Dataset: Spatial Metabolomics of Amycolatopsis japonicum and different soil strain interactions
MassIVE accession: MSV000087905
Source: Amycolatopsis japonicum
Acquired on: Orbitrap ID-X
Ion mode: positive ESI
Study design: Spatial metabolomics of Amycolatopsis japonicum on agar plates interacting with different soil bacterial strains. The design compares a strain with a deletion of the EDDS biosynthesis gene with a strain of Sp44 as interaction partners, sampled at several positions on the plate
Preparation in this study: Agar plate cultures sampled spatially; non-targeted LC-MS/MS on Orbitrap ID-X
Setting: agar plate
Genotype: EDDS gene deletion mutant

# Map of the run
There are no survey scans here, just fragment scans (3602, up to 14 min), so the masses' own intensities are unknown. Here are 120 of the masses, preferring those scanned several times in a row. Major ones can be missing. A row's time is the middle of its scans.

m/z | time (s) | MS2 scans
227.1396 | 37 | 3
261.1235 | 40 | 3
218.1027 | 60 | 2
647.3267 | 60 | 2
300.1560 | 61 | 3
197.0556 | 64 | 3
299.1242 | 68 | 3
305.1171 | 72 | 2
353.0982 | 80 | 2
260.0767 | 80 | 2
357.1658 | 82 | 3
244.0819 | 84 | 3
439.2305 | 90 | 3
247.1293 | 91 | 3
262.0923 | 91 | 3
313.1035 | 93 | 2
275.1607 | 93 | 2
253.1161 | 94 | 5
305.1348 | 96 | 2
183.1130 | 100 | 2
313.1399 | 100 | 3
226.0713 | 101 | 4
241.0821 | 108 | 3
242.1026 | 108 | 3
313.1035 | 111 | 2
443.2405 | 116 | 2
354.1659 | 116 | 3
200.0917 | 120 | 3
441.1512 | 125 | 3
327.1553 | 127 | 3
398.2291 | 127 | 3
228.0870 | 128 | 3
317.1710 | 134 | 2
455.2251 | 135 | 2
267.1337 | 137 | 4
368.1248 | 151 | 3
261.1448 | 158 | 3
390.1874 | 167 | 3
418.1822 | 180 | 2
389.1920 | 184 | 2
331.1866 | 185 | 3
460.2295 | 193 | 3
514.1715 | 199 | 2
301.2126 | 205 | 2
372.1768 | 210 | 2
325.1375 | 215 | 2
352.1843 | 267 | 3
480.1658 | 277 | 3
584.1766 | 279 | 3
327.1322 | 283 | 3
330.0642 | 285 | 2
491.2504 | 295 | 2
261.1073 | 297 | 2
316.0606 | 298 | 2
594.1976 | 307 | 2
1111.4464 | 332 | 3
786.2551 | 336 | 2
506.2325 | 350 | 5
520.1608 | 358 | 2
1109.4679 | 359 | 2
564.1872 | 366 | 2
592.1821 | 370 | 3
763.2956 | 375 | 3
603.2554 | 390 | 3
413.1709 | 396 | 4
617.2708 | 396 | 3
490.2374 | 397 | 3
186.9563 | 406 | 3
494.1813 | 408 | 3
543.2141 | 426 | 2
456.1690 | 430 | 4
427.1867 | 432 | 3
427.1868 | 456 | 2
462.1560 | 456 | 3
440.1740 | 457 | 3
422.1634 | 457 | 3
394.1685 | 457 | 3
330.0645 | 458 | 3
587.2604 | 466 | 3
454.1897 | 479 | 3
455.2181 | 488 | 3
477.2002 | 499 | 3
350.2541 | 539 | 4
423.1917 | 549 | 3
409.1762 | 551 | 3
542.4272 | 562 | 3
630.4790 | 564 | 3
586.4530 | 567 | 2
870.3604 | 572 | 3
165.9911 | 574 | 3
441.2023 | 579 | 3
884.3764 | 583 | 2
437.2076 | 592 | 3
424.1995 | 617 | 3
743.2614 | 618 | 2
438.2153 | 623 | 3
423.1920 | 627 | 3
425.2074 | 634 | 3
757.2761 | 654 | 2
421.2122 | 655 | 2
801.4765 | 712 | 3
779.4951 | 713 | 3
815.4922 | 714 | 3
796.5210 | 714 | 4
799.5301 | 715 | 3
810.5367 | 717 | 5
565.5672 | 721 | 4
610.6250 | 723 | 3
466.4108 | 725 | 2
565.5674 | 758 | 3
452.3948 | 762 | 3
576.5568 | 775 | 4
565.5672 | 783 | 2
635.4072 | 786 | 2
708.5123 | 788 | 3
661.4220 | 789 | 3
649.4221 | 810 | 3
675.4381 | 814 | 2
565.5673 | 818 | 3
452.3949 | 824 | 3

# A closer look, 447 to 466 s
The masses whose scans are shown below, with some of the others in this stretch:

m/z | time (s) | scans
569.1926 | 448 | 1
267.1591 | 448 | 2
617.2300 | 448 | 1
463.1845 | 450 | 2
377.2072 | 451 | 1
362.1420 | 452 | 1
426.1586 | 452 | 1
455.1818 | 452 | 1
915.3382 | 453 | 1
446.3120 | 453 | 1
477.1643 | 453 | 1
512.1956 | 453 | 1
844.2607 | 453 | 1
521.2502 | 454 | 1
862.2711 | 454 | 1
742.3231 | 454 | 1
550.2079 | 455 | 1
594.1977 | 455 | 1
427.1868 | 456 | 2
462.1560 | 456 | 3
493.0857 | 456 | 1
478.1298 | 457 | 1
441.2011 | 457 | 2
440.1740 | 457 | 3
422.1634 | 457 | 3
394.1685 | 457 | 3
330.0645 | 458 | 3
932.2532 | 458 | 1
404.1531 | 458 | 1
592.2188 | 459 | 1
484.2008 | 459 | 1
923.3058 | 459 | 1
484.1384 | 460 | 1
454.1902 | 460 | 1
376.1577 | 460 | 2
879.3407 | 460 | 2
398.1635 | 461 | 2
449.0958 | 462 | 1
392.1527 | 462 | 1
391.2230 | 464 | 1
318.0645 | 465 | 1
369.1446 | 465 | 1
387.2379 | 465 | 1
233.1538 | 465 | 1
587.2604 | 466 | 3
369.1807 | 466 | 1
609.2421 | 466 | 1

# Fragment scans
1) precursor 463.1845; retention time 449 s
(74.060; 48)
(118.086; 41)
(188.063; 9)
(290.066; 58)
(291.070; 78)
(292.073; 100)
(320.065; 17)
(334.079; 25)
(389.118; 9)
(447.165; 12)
Tentatively COC(=O)c1cccc2nc3c(C(O)C(CCCC(C)(C)O)C(=O)OC)cccc3nc12 or a related isomer (C24H28N2O6, [M+Na]+). Class: Diazanaphthalenes. Another ion of the same compound would help confirm this.
Peak formulas, by exact mass:
- 74.060 C3H8NO+
- 118.086 C5H12NO2+
- 290.066 C14H12NO6+
- 292.073 C18H12O4+•
- 320.065 C17H13NaO5+•
- 447.165 C24H26NNaO6+•

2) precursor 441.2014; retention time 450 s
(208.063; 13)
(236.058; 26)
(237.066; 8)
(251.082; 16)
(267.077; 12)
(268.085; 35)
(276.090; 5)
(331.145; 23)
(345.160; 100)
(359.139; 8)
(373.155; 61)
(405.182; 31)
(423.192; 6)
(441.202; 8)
Composition C24H29N2O6+; not identified further. Class: Diazanaphthalenes. May be an in-source fragment.
Peak formulas, by exact mass:
- 208.063 C13H8N2O+•
- 236.058 C14H8N2O2+•
- 237.066 C14H9N2O2+
- 251.082 C15H11N2O2+
- 267.077 C15H11N2O3+
- 268.085 C15H12N2O3+•
- 331.145 C21H19N2O2+
- 345.160 C22H21N2O2+
- 359.139 C22H19N2O3+
- 373.155 C23H21N2O3+
- 405.182 C24H25N2O4+ (2 H2O lost)
- 423.192 C24H27N2O5+ (H2O lost)
- 441.202 C24H29N2O6+ (precursor)

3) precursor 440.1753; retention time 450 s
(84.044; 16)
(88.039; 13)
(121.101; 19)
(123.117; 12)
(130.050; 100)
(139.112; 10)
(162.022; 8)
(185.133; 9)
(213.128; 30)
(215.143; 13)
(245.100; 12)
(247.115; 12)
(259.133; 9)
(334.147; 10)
Ion C21H30NO7S+, likely [M+H]+ of C21H29NO7S; structure open.
Peak formulas, by exact mass:
- 84.044 C4H6NO+
- 88.039 C3H6NO2+
- 121.101 C9H13+
- 123.117 C9H15+
- 130.050 C5H8NO3+
- 139.112 C9H15O+
- 162.022 C5H8NO3S+
- 185.133 C14H17+
- 213.128 C15H17O+
- 215.143 C15H19O+
- 245.100 C15H17OS+
- 247.115 C15H19OS+
- 259.133 C16H19O3+
- 334.147 C18H24NO3S+

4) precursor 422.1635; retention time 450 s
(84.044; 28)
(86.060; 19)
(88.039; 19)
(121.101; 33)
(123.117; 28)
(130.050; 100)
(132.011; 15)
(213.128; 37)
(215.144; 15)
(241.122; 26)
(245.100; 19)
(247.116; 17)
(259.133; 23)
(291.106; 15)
Appears at about the same time as scan 3, and the two masses fit one molecule, C21H29NO7S, as [M+H]+ there and [M+H-H2O]+ here. So this ion is probably C21H28NO6S+.
Peak formulas, by exact mass:
- 84.044 C4H6NO+
- 86.060 C4H8NO+
- 88.039 C3H6NO2+
- 121.101 C9H13+
- 123.117 C9H15+
- 130.050 C5H8NO3+
- 132.011 C4H6NO2S+
- 213.128 C15H17O+
- 215.144 C15H19O+
- 241.122 C16H17O2+
- 245.100 C15H17OS+
- 247.116 C15H19OS+
- 259.133 C16H19O3+

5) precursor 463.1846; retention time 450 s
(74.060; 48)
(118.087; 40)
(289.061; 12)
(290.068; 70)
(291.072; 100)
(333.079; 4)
Composition C24H28N2NaO6+; not identified further. Another ion of the same compound would help confirm this.

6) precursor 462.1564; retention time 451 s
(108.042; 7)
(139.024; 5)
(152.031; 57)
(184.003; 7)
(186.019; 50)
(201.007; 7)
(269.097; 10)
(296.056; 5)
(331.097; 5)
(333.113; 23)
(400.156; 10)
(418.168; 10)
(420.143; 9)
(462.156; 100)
Elutes with scan 3, and the two masses fit one molecule, C21H29NO7S, as [M+H]+ there and [M+Na]+ here. The ion is then C21H29NNaO7S+.
Peak formulas, by exact mass:
- 108.042 C4H7NNaO+
- 139.024 C3H7O6+
- 152.031 C5H7NNaO3+
- 201.007 C4H9O7S+
- 269.097 C15H18NaOS+
- 296.056 C11H15NNaO5S+
- 331.097 C16H20NaO4S+
- 333.113 C16H22NaO4S+
- 400.156 C20H27NNaO4S+ (CH2O3 lost)
- 462.156 C21H29NNaO7S+ (precursor)

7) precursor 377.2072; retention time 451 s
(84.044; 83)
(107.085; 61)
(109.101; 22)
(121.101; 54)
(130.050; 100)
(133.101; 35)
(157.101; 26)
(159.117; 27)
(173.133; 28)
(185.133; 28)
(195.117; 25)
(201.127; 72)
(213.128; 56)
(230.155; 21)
Ion C20H29N2O5+, likely [M+H]+ of C20H28N2O5; structure open.
Peak formulas, by exact mass:
- 84.044 C4H6NO+
- 107.085 C8H11+
- 109.101 C8H13+
- 121.101 C9H13+
- 130.050 C5H8NO3+
- 133.101 C10H13+
- 157.101 C12H13+
- 159.117 C12H15+
- 173.133 C13H17+
- 185.133 C14H17+
- 195.117 C15H15+
- 201.127 C14H17O+
- 213.128 C15H17O+
- 230.155 C15H20NO+

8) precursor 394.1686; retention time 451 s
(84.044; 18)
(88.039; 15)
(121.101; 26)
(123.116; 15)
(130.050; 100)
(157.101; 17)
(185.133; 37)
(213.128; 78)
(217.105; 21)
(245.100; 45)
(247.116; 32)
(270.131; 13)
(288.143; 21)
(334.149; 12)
Composition C20H28NO5S+; not identified further.
Peak formulas, by exact mass:
- 84.044 C4H6NO+
- 88.039 C3H6NO2+
- 121.101 C9H13+
- 123.116 C9H15+
- 130.050 C5H8NO3+
- 157.101 C12H13+
- 185.133 C14H17+
- 213.128 C15H17O+
- 217.105 C14H17S+
- 245.100 C15H17OS+
- 247.116 C15H19OS+
- 270.131 C17H20NS+

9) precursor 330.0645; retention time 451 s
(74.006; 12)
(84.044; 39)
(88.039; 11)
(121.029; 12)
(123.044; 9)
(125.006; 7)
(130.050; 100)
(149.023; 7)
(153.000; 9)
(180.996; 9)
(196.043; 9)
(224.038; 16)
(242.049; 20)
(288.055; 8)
Ion C13H16NO7S+, likely [M+H]+ of C13H15NO7S; structure open. Class: Carboxylic acids and derivatives.
Peak formulas, by exact mass:
- 74.006 C2H4NS+
- 84.044 C4H6NO+
- 88.039 C3H6NO2+
- 121.029 C7H5O2+
- 123.044 C7H7O2+
- 125.006 C6H5OS+
- 130.050 C5H8NO3+
- 149.023 C8H5O3+
- 153.000 C7H5O2S+
- 180.996 C8H5O3S+
- 196.043 C9H10NO2S+
- 224.038 C10H10NO3S+
- 242.049 C10H12NO4S+ (C3H4O3 lost)

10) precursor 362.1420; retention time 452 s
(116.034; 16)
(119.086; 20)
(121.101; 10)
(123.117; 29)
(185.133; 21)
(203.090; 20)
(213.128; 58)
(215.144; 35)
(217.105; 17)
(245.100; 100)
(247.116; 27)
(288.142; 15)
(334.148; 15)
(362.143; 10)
Tentative composition C19H24NO4S+.
Peak formulas, by exact mass:
- 116.034 C4H6NO3+
- 119.086 C9H11+
- 121.101 C9H13+
- 123.117 C9H15+
- 185.133 C14H17+
- 203.090 C13H15S+
- 213.128 C15H17O+
- 217.105 C14H17S+
- 245.100 C15H17OS+
- 247.116 C15H19OS+
- 288.142 C17H22NOS+ (C2H2O3 lost)
- 334.148 C18H24NO3S+ (CO lost)
- 362.143 C19H24NO4S+ (precursor)

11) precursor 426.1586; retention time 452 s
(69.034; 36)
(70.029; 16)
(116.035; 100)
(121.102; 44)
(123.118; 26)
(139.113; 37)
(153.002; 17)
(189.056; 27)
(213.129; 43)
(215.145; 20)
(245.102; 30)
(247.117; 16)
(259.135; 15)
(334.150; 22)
By mass alone: 70.029 C3H4NO+, 69.034 C4H5O+.

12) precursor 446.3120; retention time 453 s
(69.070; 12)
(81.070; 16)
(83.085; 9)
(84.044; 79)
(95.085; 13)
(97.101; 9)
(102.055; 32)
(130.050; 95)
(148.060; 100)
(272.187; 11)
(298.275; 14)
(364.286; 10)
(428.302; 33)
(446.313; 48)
Ion C23H44NO7+, likely [M+H]+ of C23H43NO7; structure open. Class: Carboxylic acids and derivatives.
Possible structures for C23H43NO7 [M+H]+ (probability):
- CCCCCCCCC(O)C(O)CCCCCCCC(=O)NC(CCC(=O)O)C(=O)O (in silico), p=0.06
- O=C(O)CCC(NC(=O)CC(O)CCCCCCCCCCCCCCCO)C(=O)O (in silico), p=0.05
- CCCCCC(OC(=O)CCC(N)C(=O)O)C(O)CCCCCCCCCCC(=O)O, p=0.05
- other, p=0.84
Peak formulas, by exact mass:
- 69.070 C5H9+
- 81.070 C6H9+
- 83.085 C6H11+
- 84.044 C4H6NO+
- 95.085 C7H11+
- 97.101 C7H13+
- 102.055 C4H8NO2+
- 130.050 C5H8NO3+
- 148.060 C5H10NO4+
- 364.286 C22H38NO3+
- 446.313 C23H44NO7+ (precursor)

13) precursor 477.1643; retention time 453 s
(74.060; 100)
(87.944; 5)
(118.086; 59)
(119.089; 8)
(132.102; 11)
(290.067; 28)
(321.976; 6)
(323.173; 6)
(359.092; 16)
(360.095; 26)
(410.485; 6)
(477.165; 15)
Tentative formulas, best first: C19H30N2O10P+, score 0.12. By mass alone: 132.102 C6H14NO2+, 118.086 C5H12NO2+, 74.060 C3H8NO+.

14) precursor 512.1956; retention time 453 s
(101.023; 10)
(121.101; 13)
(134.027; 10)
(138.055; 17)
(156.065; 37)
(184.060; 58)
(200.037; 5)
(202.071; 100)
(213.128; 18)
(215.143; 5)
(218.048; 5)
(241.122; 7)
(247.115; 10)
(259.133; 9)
Tentative formulas, best first: C24H34NO9S+, score 0.37. By mass alone: 156.065 C7H10NO3+, 138.055 C7H8NO2+, 121.101 C9H13+, 101.023 C4H5O3+.

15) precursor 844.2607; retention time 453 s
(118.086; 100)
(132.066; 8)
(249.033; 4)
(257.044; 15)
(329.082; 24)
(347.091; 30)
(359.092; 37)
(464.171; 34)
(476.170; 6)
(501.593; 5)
By mass alone: 132.066 C5H10NO3+, 118.086 C5H12NO2+.

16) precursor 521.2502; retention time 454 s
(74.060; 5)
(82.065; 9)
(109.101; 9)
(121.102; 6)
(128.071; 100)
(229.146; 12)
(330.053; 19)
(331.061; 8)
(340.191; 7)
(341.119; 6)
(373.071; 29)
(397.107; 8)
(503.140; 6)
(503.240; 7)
By mass alone: 128.071 C6H10NO2+, 121.102 C9H13+, 109.101 C8H13+, 82.065 C5H8N+, 74.060 C3H8NO+.

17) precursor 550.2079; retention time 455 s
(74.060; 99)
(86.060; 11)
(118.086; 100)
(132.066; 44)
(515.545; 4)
Tentative formulas, best first: C30H32NO9+, score 0.73. Under C30H32NO9+: fragments: 132.066 C5H10NO3+, 118.086 C5H12NO2+, 86.060 C4H8NO+, 74.060 C3H8NO+.

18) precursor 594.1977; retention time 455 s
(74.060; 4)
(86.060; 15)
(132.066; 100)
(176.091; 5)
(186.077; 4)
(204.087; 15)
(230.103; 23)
By mass alone: 132.066 C5H10NO3+, 86.060 C4H8NO+.

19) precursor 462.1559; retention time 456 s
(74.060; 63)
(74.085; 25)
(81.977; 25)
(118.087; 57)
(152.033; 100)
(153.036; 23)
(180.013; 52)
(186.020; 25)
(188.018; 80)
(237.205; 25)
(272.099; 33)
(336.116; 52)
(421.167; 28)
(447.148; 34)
Appears at about the same time as scan 3, and the two masses fit one molecule, C21H29NO7S, as [M+H]+ there and [M+Na]+ here. That would make the ion C21H29NNaO7S+.

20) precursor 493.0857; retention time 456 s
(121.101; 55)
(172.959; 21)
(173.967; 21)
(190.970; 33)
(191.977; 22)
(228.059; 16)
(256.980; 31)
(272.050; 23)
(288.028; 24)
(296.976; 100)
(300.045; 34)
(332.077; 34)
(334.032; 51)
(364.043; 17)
Losses from the precursor: C5H7NO3 to 364.043. By mass alone: 121.101 C9H13+.

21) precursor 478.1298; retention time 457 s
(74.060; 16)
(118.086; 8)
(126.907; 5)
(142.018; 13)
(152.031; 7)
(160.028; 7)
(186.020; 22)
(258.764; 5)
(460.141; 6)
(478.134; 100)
Elutes with scan 3, and the two masses fit one molecule, C21H29NO7S, as [M+H]+ there and [M+K]+ here. From this scan alone: By mass alone: 118.086 C5H12NO2+, 74.060 C3H8NO+.

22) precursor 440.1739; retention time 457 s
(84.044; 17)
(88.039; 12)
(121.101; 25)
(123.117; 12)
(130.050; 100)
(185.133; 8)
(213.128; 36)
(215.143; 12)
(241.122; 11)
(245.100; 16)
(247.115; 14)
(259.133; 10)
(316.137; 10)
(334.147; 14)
Ion C21H30NO7S+, likely [M+H]+ of C21H29NO7S; structure open.
Peak formulas, by exact mass:
- 84.044 C4H6NO+
- 88.039 C3H6NO2+
- 121.101 C9H13+
- 123.117 C9H15+
- 130.050 C5H8NO3+
- 185.133 C14H17+
- 213.128 C15H17O+
- 215.143 C15H19O+
- 241.122 C16H17O2+
- 245.100 C15H17OS+
- 247.115 C15H19OS+
- 259.133 C16H19O3+
- 316.137 C18H22NO2S+
- 334.147 C18H24NO3S+

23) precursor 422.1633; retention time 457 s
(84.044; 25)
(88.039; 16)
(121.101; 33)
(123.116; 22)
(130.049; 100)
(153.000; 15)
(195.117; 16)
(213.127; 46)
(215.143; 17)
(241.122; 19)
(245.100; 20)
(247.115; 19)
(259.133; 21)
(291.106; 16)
Comes out with scan 3, and together they fit one molecule, C21H29NO7S, as [M+H]+ there and [M+H-H2O]+ here. So this ion is probably C21H28NO6S+.
Peak formulas, by exact mass:
- 84.044 C4H6NO+
- 88.039 C3H6NO2+
- 121.101 C9H13+
- 123.116 C9H15+
- 130.049 C5H8NO3+
- 153.000 C7H5O2S+
- 195.117 C15H15+
- 213.127 C15H17O+
- 215.143 C15H19O+
- 241.122 C16H17O2+
- 245.100 C15H17OS+
- 247.115 C15H19OS+
- 259.133 C16H19O3+
- 291.106 C16H19O3S+

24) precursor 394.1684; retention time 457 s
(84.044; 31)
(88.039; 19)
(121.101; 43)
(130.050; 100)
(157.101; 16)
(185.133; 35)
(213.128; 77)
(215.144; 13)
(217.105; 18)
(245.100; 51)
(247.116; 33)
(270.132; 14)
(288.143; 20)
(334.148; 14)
Composition C20H28NO5S+; not identified further.
Peak formulas, by exact mass:
- 84.044 C4H6NO+
- 88.039 C3H6NO2+
- 121.101 C9H13+
- 130.050 C5H8NO3+
- 157.101 C12H13+
- 185.133 C14H17+
- 213.128 C15H17O+
- 215.144 C15H19O+
- 217.105 C14H17S+
- 245.100 C15H17OS+
- 247.116 C15H19OS+
- 334.148 C18H24NO3S+ (C2H4O2 lost)

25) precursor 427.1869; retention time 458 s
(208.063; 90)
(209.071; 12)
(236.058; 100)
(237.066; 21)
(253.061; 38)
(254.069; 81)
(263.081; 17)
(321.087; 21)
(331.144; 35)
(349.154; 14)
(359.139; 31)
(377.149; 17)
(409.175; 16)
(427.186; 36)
Ion C23H27N2O6+, likely [M+H]+ of C23H26N2O6; structure open. Class: Diazanaphthalenes.
Peak formulas, by exact mass:
- 208.063 C13H8N2O+•
- 209.071 C13H9N2O+
- 236.058 C14H8N2O2+•
- 237.066 C14H9N2O2+
- 253.061 C14H9N2O3+
- 254.069 C14H10N2O3+•
- 263.081 C16H11N2O2+
- 331.144 C21H19N2O2+
- 349.154 C21H21N2O3+ (C2H6O3 lost)
- 359.139 C22H19N2O3+
- 377.149 C22H21N2O4+
- 409.175 C23H25N2O5+ (H2O lost)
- 427.186 C23H27N2O6+ (precursor)

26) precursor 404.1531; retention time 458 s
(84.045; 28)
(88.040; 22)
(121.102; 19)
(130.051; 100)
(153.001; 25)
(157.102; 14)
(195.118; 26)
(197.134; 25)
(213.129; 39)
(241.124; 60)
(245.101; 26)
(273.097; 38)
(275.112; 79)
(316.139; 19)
Composition C21H26NO5S+; not identified further. Another ion of the same compound would help confirm this.

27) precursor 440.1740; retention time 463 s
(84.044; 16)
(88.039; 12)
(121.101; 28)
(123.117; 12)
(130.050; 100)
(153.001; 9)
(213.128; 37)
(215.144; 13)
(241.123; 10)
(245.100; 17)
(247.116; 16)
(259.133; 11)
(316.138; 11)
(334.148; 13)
Ion C21H30NO7S+, likely [M+H]+ of C21H29NO7S; structure open.
Peak formulas, by exact mass:
- 84.044 C4H6NO+
- 88.039 C3H6NO2+
- 121.101 C9H13+
- 123.117 C9H15+
- 130.050 C5H8NO3+
- 153.001 C7H5O2S+
- 213.128 C15H17O+
- 215.144 C15H19O+
- 241.123 C16H17O2+
- 245.100 C15H17OS+
- 247.116 C15H19OS+
- 259.133 C16H19O3+
- 316.138 C18H22NO2S+
- 334.148 C18H24NO3S+

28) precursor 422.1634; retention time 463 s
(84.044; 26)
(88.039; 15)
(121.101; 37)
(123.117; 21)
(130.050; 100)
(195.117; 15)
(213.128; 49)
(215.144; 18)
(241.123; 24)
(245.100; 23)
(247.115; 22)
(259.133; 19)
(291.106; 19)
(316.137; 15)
This mass peaks at the same time as that of scan 3, and the two masses fit one molecule, C21H29NO7S, as [M+H]+ there and [M+H-H2O]+ here. The ion is then C21H28NO6S+.
Peak formulas, by exact mass:
- 84.044 C4H6NO+
- 88.039 C3H6NO2+
- 121.101 C9H13+
- 123.117 C9H15+
- 130.050 C5H8NO3+
- 195.117 C15H15+
- 213.128 C15H17O+
- 215.144 C15H19O+
- 241.123 C16H17O2+
- 245.100 C15H17OS+
- 247.115 C15H19OS+
- 259.133 C16H19O3+
- 291.106 C16H19O3S+
- 316.137 C18H22NO2S+

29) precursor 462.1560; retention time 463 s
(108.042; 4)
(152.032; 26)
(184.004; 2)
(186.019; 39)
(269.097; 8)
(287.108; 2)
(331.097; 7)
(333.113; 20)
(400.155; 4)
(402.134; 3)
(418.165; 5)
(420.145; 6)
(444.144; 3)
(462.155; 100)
This mass peaks at the same time as that of scan 3, and together they fit one molecule, C21H29NO7S, as [M+H]+ there and [M+Na]+ here. So this ion is probably C21H29NNaO7S+.
Peak formulas, by exact mass:
- 108.042 C4H7NNaO+
- 152.032 C5H7NNaO3+
- 184.004 C5H7NNaO3S+
- 269.097 C15H18NaOS+
- 331.097 C16H20NaO4S+
- 333.113 C16H22NaO4S+
- 400.155 C20H27NNaO4S+ (CH2O3 lost)
- 402.134 C19H25NNaO5S+ (C2H4O2 lost)
- 418.165 C20H29NNaO5S+ (CO2 lost)
- 420.145 C19H27NNaO6S+ (C2H2O lost)
- 444.144 C21H27NNaO6S+ (H2O lost)
- 462.155 C21H29NNaO7S+ (precursor)

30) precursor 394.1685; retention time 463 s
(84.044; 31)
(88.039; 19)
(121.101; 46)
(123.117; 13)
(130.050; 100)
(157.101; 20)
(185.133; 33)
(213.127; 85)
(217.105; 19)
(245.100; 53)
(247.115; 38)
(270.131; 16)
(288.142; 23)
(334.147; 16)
Composition C20H28NO5S+; not identified further.
Peak formulas, by exact mass:
- 84.044 C4H6NO+
- 88.039 C3H6NO2+
- 121.101 C9H13+
- 123.117 C9H15+
- 130.050 C5H8NO3+
- 157.101 C12H13+
- 185.133 C14H17+
- 213.127 C15H17O+
- 217.105 C14H17S+
- 245.100 C15H17OS+
- 247.115 C15H19OS+
- 270.131 C17H20NS+
- 288.142 C17H22NOS+
- 334.147 C18H24NO3S+ (C2H4O2 lost)

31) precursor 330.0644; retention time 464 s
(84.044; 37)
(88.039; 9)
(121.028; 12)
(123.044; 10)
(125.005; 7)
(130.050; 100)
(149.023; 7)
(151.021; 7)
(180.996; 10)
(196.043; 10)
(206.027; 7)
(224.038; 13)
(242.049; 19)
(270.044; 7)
Composition C13H16NO7S+; not identified further. Class: Carboxylic acids and derivatives.
Peak formulas, by exact mass:
- 84.044 C4H6NO+
- 88.039 C3H6NO2+
- 121.028 C7H5O2+
- 123.044 C7H7O2+
- 125.005 C6H5OS+
- 130.050 C5H8NO3+
- 149.023 C8H5O3+
- 151.021 C8H7OS+
- 180.996 C8H5O3S+
- 196.043 C9H10NO2S+
- 206.027 C10H8NO2S+
- 224.038 C10H10NO3S+
- 242.049 C10H12NO4S+ (C3H4O3 lost)
- 270.044 C11H12NO5S+ (C2H4O2 lost)

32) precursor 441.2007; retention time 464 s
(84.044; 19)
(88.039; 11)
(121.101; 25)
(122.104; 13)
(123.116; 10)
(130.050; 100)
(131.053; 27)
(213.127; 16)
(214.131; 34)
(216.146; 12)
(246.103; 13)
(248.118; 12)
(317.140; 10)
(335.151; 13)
By mass alone: 130.050 C5H8NO3+, 123.116 C9H15+, 121.101 C9H13+, 88.039 C3H6NO2+, 84.044 C4H6NO+. Commonly read as 84.044 (glutamate or glutamine fragment), though other structures fit.

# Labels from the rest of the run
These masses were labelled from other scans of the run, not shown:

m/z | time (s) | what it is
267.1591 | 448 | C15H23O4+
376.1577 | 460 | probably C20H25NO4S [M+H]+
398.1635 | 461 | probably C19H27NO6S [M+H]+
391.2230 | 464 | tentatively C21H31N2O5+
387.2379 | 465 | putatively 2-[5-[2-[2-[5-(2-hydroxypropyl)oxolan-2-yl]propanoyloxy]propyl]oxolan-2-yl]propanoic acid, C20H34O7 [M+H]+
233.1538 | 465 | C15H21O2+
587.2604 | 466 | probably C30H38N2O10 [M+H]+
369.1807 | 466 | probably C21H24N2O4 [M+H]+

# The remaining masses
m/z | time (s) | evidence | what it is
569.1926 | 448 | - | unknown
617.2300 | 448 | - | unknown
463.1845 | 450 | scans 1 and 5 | tentatively COC(=O)c1cccc2nc3c(C(O)C(CCCC(C)(C)O)C(=O)OC)cccc3nc12 or an isomer, C24H28N2O6 [M+Na]+
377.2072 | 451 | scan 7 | probably C20H28N2O5 [M+H]+
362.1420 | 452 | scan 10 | tentatively C19H24NO4S+
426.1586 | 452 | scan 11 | unknown
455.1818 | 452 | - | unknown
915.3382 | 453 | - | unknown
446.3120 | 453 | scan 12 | probably C23H43NO7 [M+H]+
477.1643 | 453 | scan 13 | unknown
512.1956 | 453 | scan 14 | unknown
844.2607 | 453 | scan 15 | unknown
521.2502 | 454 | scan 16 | unknown
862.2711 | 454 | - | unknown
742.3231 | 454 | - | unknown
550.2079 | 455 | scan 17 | unknown
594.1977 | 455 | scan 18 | unknown
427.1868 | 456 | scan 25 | probably C23H26N2O6 [M+H]+
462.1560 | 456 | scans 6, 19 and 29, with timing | probably [M+Na]+ of the molecule that gives 440.1740 (C21H29NO7S)
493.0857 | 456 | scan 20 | unknown
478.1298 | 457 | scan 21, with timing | probably [M+K]+ of the molecule that gives 440.1740 (C21H29NO7S)
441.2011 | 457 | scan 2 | C24H29N2O6+
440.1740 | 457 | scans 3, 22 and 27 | probably C21H29NO7S [M+H]+
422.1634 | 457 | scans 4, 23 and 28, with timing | probably [M+H-H2O]+ of the molecule that gives 440.1740 (C21H29NO7S)
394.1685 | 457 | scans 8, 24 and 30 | C20H28NO5S+
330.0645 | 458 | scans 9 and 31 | probably C13H15NO7S [M+H]+
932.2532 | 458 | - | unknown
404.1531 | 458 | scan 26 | probably C21H26NO5S+
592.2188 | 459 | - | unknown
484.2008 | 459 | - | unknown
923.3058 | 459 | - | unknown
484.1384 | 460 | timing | probably [M+2Na-H]+ of the molecule that gives 440.1740 (C21H29NO7S)
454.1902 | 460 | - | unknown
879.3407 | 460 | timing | probably [2M+H]+ of the molecule that gives 440.1740 (C21H29NO7S)
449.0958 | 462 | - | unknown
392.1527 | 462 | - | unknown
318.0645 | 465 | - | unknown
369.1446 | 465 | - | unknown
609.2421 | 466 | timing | probably [M+Na]+ of the molecule that gives 587.2604 (C30H38N2O10)

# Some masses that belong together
- At 457 s, 6 masses probably come from one molecule, C21H29NO7S: 440.1740 [M+H]+, 462.1560 [M+Na]+, 478.1298 [M+K]+, 422.1634 [M+H-H2O]+, 484.1384 [M+2Na-H]+ and 879.3407 [2M+H]+.
- At 466 s, 2 masses probably come from one molecule, C30H38N2O10: 587.2604 [M+H]+ and 609.2421 [M+Na]+.